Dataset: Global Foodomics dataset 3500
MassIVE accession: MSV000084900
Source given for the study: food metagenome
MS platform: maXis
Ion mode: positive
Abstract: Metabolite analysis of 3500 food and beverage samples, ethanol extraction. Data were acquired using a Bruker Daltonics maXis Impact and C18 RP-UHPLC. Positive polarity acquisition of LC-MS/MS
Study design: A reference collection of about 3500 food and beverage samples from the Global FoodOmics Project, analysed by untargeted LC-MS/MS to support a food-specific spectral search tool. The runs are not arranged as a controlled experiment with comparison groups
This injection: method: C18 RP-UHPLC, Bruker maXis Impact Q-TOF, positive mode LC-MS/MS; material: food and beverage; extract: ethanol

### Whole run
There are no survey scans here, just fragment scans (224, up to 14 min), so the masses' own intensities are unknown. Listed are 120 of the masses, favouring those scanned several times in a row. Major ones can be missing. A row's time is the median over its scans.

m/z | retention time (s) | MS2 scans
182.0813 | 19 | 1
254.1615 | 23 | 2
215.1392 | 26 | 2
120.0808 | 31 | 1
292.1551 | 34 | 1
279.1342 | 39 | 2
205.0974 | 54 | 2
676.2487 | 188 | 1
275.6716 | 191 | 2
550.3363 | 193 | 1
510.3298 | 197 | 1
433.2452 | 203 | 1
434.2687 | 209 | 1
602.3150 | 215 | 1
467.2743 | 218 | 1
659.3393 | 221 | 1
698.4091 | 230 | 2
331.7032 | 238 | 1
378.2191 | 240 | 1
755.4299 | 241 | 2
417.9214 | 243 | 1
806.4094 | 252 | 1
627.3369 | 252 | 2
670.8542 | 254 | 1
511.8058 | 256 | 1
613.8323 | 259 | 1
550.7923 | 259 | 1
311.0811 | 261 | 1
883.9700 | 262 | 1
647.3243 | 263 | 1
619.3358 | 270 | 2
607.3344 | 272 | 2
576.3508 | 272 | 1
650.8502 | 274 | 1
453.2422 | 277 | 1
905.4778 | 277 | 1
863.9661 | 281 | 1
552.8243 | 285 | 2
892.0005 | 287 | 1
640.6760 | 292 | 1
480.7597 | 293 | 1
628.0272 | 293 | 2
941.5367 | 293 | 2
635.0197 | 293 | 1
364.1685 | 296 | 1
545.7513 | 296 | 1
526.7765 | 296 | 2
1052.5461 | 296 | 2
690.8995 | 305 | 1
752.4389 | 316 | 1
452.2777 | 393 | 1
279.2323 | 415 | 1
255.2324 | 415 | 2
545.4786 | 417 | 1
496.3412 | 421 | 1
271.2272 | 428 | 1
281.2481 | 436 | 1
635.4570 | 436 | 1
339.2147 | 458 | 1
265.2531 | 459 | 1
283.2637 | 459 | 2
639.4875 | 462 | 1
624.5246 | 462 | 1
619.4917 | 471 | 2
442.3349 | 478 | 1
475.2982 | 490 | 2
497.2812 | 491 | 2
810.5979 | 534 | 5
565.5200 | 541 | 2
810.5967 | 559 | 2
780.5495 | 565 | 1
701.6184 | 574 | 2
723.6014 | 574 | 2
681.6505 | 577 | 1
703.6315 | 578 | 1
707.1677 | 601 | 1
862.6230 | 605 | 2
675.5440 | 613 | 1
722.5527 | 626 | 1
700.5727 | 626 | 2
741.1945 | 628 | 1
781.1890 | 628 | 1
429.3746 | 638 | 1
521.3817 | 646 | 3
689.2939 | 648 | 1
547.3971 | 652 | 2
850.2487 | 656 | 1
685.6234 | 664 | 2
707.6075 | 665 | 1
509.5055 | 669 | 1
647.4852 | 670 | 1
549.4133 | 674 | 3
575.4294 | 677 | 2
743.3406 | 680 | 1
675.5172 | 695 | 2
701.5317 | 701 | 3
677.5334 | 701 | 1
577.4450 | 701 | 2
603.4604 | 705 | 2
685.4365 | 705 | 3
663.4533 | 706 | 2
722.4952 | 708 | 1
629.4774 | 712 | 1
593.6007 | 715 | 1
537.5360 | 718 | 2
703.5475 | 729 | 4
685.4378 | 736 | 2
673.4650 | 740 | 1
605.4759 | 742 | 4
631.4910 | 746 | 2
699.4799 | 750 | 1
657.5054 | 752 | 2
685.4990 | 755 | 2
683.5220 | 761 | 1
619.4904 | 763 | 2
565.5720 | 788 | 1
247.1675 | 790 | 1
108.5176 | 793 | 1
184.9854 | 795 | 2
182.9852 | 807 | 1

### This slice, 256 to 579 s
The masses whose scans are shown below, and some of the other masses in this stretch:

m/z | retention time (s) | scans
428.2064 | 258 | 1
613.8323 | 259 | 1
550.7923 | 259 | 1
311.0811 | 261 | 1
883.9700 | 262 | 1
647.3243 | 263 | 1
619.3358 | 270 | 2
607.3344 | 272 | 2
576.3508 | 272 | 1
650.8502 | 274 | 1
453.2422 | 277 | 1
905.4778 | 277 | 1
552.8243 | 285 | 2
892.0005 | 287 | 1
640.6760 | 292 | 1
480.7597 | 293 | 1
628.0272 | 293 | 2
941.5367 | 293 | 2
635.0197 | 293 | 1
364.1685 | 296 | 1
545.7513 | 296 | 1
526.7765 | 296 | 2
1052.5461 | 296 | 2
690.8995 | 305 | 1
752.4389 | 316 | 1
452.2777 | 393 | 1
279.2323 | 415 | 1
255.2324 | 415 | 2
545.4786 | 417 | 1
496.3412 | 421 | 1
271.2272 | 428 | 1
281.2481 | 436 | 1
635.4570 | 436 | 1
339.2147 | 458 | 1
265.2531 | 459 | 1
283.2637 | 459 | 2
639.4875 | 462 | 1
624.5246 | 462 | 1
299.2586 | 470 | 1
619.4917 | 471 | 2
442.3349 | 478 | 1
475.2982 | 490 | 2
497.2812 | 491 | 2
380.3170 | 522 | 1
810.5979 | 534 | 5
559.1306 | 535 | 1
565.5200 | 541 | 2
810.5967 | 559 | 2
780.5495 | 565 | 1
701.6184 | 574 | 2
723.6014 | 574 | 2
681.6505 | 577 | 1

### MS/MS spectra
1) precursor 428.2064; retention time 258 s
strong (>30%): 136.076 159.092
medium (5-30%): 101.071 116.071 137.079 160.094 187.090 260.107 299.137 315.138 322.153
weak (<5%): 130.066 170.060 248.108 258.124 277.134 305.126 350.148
Low-mass fragments fit 159.092 C10H11N2+, 136.076 C8H10NO+, 116.071 C5H10NO2+, 101.071 C4H9N2O+. Formula: undetermined. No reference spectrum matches.

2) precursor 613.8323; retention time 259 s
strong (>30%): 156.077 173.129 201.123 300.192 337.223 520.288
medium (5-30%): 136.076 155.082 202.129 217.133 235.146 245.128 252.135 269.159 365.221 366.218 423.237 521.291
Low-mass fragments fit 173.129 C8H17N2O2+, 155.082 C7H11N2O2+, 136.076 C8H10NO+. Formula: undetermined. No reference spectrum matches.

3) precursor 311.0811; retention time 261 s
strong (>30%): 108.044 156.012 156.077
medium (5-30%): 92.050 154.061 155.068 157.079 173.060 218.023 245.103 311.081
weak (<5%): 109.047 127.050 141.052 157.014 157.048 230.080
Likely Sulfadimethoxine, COc1cc(NS(=O)(=O)c2ccc(N)cc2)nc(OC)n1 (C12H14N4O4S, [M+H]+). Class: Benzene and substituted derivatives.
Chance of each structure for C12H14N4O4S [M+H]+: Sulfadimethoxine, COc1cc(NS(=O)(=O)c2ccc(N)cc2)nc(OC)n1: 79%; sulphamoprine, COc1cc(OC)nc(NS(=O)(=O)c2ccc(N)cc2)n1: 9%; Sulfadoxine, COc1ncnc(NS(=O)(=O)c2ccc(N)cc2)c1OC: 5%; none of these: 7%
Annotated peaks: 92.050 C6H6N+; 108.044 C6H6NO+; 154.061 C6H8N3O2+; 156.012 C6H6NO2S+; 156.077 C6H10N3O2+; 218.023 C6H8N3O4S+ loss of C6H7N; 245.103 C12H13N4O2+ loss of H2O2S; 311.081 precursor

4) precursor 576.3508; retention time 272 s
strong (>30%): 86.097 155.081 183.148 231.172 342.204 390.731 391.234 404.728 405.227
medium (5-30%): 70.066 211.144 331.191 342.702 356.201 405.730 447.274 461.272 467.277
Ion formula probably C28H46N7O6+. The call may need more than this one scan.
Annotated peaks: 86.097 C5H12N+; 155.081 C7H11N2O2+; 211.144 C11H19N2O2+; 331.191 C20H27O4+; 391.234 C20H31N4O4+; 405.227 C23H33O6+; 467.277 C25H35N6O3+

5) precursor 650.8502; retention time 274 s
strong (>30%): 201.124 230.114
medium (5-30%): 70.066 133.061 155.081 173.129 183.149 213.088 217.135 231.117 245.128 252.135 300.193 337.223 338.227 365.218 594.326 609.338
Low-mass fragments fit 173.129 C8H17N2O2+, 70.066 C4H8N+. Formula: undetermined. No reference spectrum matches.

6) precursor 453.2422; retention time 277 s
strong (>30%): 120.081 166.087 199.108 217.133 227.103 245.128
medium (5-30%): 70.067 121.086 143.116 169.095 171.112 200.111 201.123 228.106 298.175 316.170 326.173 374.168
Low-mass fragments fit 120.081 C8H10N+. Formula: undetermined. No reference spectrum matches.

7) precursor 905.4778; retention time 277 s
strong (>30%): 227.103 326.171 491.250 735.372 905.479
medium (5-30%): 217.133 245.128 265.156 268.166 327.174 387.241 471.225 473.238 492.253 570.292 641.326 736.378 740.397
[M+H]+ of C46H64N8O11; probably CC(NC(=O)C(N)C(C)C)C(=O)N1CCCC1C(=O)NC(Cc1ccccc1)C(=O)N1CCCC1C(=O)NC(CCC(=O)O)C(=O)NC(C(=O)NC(Cc1ccccc1)C(=O)O)C(C)C or a near isomer. Class: Carboxylic acids and derivatives.
Annotated peaks: 217.133 C13H17N2O+; 227.103 C10H15N2O4+; 245.128 C14H17N2O2+; 265.156 C14H21N2O3+; 268.166 C13H22N3O3+; 326.171 C15H24N3O5+; 387.241 C21H31N4O3+; 740.397 C37H54N7O9+; 905.479 precursor

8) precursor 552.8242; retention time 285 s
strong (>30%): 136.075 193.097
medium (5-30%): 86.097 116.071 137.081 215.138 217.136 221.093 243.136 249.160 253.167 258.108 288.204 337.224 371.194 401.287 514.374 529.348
Low-mass fragments fit 116.071 C5H10NO2+. Formula: undetermined. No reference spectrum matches.

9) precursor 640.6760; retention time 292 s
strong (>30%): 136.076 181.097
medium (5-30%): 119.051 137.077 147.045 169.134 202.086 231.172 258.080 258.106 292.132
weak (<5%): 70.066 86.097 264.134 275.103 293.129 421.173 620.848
Low-mass fragments fit 169.134 C9H17N2O+, 136.076 C8H10NO+. Formula: undetermined. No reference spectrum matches.

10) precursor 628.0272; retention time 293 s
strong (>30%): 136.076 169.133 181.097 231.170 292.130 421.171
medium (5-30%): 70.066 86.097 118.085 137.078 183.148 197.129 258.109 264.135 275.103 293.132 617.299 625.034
Low-mass fragments fit 136.076 C8H10NO+, 86.097 C5H12N+, 70.066 C4H8N+. Formula: undetermined. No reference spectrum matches.

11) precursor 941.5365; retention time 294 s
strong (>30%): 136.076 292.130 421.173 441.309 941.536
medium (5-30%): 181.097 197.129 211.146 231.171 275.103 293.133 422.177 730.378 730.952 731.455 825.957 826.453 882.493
Low-mass fragments fit 136.076 C8H10NO+. Formula: undetermined. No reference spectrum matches.

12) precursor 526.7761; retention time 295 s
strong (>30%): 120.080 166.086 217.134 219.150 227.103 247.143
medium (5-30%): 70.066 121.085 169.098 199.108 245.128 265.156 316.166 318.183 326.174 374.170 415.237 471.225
Low-mass fragments fit 169.098 C8H13N2O2+, 70.066 C4H8N+. Formula: undetermined. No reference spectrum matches.

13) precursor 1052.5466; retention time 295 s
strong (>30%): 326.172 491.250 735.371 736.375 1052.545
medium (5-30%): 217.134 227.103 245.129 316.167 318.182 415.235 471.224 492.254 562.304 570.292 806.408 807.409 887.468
Tentatively CC(NC(=O)C(NC(=O)C(N)Cc1ccccc1)C(C)C)C(=O)N1CCCC1C(=O)NC(Cc1ccccc1)C(=O)N1CCCC1C(=O)NC(CCC(=O)O)C(=O)NC(C(=O)NC(Cc1ccccc1)C(=O)O)C(C)C or a related isomer (C55H73N9O12, [M+H]+). Class: Carboxylic acids and derivatives.
Annotated peaks: 217.134 C13H17N2O+; 245.129 C14H17N2O2+; 316.167 C17H22N3O3+; 318.182 C17H24N3O3+; 1052.545 precursor

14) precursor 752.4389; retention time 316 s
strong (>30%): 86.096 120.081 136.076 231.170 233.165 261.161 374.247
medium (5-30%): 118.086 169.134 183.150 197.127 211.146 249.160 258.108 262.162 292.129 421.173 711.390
Low-mass fragments fit 169.134 C9H17N2O+, 136.076 C8H10NO+, 120.081 C8H10N+, 118.086 C5H12NO2+, 86.096 C5H12N+. Formula: undetermined. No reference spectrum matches.

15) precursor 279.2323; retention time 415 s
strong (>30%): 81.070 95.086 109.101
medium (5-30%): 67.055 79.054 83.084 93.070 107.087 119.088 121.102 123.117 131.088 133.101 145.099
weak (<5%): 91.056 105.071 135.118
Likely the lipid FA 18:3 (C18H30O2, [M+H]+).
Annotated peaks: 67.055 C5H7+; 79.054 C6H7+; 81.070 C6H9+; 93.070 C7H9+; 95.086 C7H11+; 107.087 C8H11+; 109.101 C8H13+; 121.102 C9H13+; 123.117 C9H15+; 133.101 C10H13+

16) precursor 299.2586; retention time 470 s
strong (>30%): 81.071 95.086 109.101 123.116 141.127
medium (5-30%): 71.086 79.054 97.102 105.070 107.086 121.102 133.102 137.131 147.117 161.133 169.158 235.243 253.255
Tentatively 10-Oxooctadecanoic acid, CCCCCCCCC(=O)CCCCCCCCC(=O)O (C18H34O3, [M+H]+). Class: Fatty Acyls.
Chance of each structure for C18H34O3 [M+H]+: 10-Oxooctadecanoic acid, CCCCCCCCC(=O)CCCCCCCCC(=O)O: 65%; none of these: 35%
Annotated peaks: 71.086 C5H11+; 79.054 C6H7+; 81.071 C6H9+; 95.086 C7H11+; 97.102 C7H13+; 105.070 C8H9+; 107.086 C8H11+; 109.101 C8H13+; 121.102 C9H13+; 123.116 C9H15+; 133.102 C10H13+; 141.127 C9H17O+; 147.117 C11H15+; 161.133 C12H17+; 169.158 C11H21O+; 235.243 C17H31+ loss of CH2O2 + H2O

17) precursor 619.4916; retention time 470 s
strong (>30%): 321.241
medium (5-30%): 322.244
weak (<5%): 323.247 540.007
Appears at about the same time as scan 16, and together they fit one molecule, C18H34O3, as [M+H]+ there and [2M+Na]+ here. The ion is then C36H68NaO6+.
Annotated peaks: 321.241 C18H34NaO3+

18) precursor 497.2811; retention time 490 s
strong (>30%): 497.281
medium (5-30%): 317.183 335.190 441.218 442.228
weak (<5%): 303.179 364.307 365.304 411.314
Likely formula C28H43O4P ([M+Na]+, ion C28H43NaO4P+). Another ion of the same compound would help confirm this.
Annotated peaks: 441.218 C24H35NaO4P+ loss of C4H8; 497.281 precursor

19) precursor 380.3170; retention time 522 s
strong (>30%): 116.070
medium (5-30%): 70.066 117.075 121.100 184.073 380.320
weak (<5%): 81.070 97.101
A weak lead: FA 18:2 amide of valine, C23H41NO3, [M+H]+.
Annotated peaks: 70.066 C4H8N+; 81.070 C6H9+; 97.101 C7H13+; 116.070 C5H10NO2+; 380.320 precursor

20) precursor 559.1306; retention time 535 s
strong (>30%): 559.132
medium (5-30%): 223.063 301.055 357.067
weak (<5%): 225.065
Reads as siloxane background ion. This scan alone may not settle the call.

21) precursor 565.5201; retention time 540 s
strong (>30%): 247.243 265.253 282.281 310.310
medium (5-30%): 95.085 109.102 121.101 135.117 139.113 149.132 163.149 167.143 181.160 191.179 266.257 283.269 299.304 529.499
Ion formula probably C36H69O4+. Class: Fatty Acyls.
Annotated peaks: 109.102 C8H13+; 121.101 C9H13+; 135.117 C10H15+; 149.132 C11H17+; 163.149 C12H19+; 167.143 C11H19O+; 181.160 C12H21O+; 191.179 C14H23+; 247.243 C18H31+; 265.253 C18H33O+; 529.499 C36H65O2+ loss of 2 H2O

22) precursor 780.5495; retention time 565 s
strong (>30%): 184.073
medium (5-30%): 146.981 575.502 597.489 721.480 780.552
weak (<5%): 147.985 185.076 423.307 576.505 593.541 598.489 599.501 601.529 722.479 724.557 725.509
Ion formula probably C42H80NNaO8P+. Class: Glycerophospholipids.
Annotated peaks: 597.489 C39H65O4+; 721.480 C39H71NaO8P+ loss of C3H9N; 780.552 precursor

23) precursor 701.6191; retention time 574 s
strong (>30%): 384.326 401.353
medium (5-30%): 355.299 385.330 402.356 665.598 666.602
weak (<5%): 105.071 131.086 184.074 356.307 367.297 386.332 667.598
Ion formula probably C44H81N2O4+. Class: Fatty Acyls.
Chance of each structure for C44H80N2O4 [M+H]+: CCCCCCC(O)CCCCCCCCCCC(=O)NCc1cccc(CNC(=O)CCCCCCCCCCC(O)CCCCCC)c1: 28%; CCCCCCC(O)CCCCCCCCCCC(=O)NCc1ccc(CNC(=O)CCCCCCCCCCC(O)CCCCCC)cc1: 17%; CCCCCCCC(O)CCCCCCCCCC(=O)NCc1cccc(CNC(=O)CCCCCCCCCC(O)CCCCCCC)c1: 3%; none of these: 52%
Annotated peaks: 105.071 C8H9+; 355.299 C25H39O+; 384.326 C26H42NO+; 401.353 C26H45N2O+; 665.598 C44H77N2O2+ loss of 2 H2O

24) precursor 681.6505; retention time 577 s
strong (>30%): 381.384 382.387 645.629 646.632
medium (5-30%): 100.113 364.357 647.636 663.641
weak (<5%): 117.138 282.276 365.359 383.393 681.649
Tentatively CCCCCCC(O)CCCCCCCCCCC(=O)NCCCCCCNC(=O)CCCCCCCCCCC(O)CCCCCC or a related isomer (C42H84N2O4, [M+H]+). Class: Fatty Acyls.
Annotated peaks: 100.113 C6H14N+; 364.357 C24H46NO+; 381.384 C24H49N2O+; 645.629 C42H81N2O2+ loss of 2 H2O; 663.641 C42H83N2O3+ loss of H2O; 681.649 precursor

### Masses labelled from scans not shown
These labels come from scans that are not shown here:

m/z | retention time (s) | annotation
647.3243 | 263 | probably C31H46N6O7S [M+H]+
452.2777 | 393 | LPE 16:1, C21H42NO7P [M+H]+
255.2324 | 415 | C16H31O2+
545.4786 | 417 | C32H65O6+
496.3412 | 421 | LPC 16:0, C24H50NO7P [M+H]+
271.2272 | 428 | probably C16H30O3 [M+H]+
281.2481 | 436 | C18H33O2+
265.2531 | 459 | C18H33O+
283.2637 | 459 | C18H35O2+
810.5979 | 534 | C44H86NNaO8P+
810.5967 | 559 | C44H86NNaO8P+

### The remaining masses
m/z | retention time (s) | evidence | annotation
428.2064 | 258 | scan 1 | not assigned
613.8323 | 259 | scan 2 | not assigned
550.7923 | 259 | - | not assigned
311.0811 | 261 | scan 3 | likely Sulfadimethoxine, C12H14N4O4S [M+H]+, often an added standard
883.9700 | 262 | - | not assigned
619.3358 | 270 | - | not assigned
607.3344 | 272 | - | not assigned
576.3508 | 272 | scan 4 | tentatively C28H46N7O6+
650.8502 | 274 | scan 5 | not assigned
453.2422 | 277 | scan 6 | not assigned
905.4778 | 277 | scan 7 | likely CC(NC(=O)C(N)C(C)C)C(=O)N1CCCC1C(=O)NC(Cc1ccccc1)C(=O)N1CCCC1C(=O)NC(CCC(=O)O)C(=O)NC(C(=O)NC(Cc1ccccc1)C(=O)O)C(C)C or an isomer, C46H64N8O11 [M+H]+
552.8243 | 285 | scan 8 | not assigned
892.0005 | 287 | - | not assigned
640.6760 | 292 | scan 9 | not assigned
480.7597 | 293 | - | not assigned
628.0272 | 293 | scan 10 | not assigned
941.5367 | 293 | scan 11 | not assigned
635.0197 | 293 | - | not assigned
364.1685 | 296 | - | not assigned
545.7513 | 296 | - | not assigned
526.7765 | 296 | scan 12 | not assigned
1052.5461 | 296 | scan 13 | tentatively CC(NC(=O)C(NC(=O)C(N)Cc1ccccc1)C(C)C)C(=O)N1CCCC1C(=O)NC(Cc1ccccc1)C(=O)N1CCCC1C(=O)NC(CCC(=O)O)C(=O)NC(C(=O)NC(Cc1ccccc1)C(=O)O)C(C)C or an isomer, C55H73N9O12 [M+H]+
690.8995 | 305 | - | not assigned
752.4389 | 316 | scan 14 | not assigned
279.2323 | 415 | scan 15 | likely FA 18:3, C18H30O2 [M+H]+
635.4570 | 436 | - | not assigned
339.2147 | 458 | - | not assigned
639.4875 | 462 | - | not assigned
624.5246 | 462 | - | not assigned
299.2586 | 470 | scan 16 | tentatively 10-Oxooctadecanoic acid, C18H34O3 [M+H]+
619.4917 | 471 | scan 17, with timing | probably [2M+Na]+ of the molecule that gives 299.2586 (tentatively 10-Oxooctadecanoic acid)
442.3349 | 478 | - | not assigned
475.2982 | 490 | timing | probably [M+H]+ of the molecule that gives 497.2812 (C28H43O4P)
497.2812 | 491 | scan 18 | probably C28H43O4P [M+Na]+
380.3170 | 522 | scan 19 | tentatively FA 18:2 amide of valine, C23H41NO3 [M+H]+
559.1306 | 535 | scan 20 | probably a siloxane background ion
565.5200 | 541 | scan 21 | tentatively C36H69O4+
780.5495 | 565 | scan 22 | tentatively C42H80NNaO8P+
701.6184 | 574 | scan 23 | tentatively C44H81N2O4+
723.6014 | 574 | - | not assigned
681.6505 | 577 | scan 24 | tentatively CCCCCCC(O)CCCCCCCCCCC(=O)NCCCCCCNC(=O)CCCCCCCCCCC(O)CCCCCC or an isomer, C42H84N2O4 [M+H]+, usually a lab contaminant

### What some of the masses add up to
- At 470 s, 2 masses probably come from one molecule, tentatively 10-Oxooctadecanoic acid (C18H34O3): 299.2586 [M+H]+ and 619.4917 [2M+Na]+.
- At 491 s, 2 masses probably come from one molecule, C28H43O4P: 497.2812 [M+Na]+ and 475.2982 [M+H]+.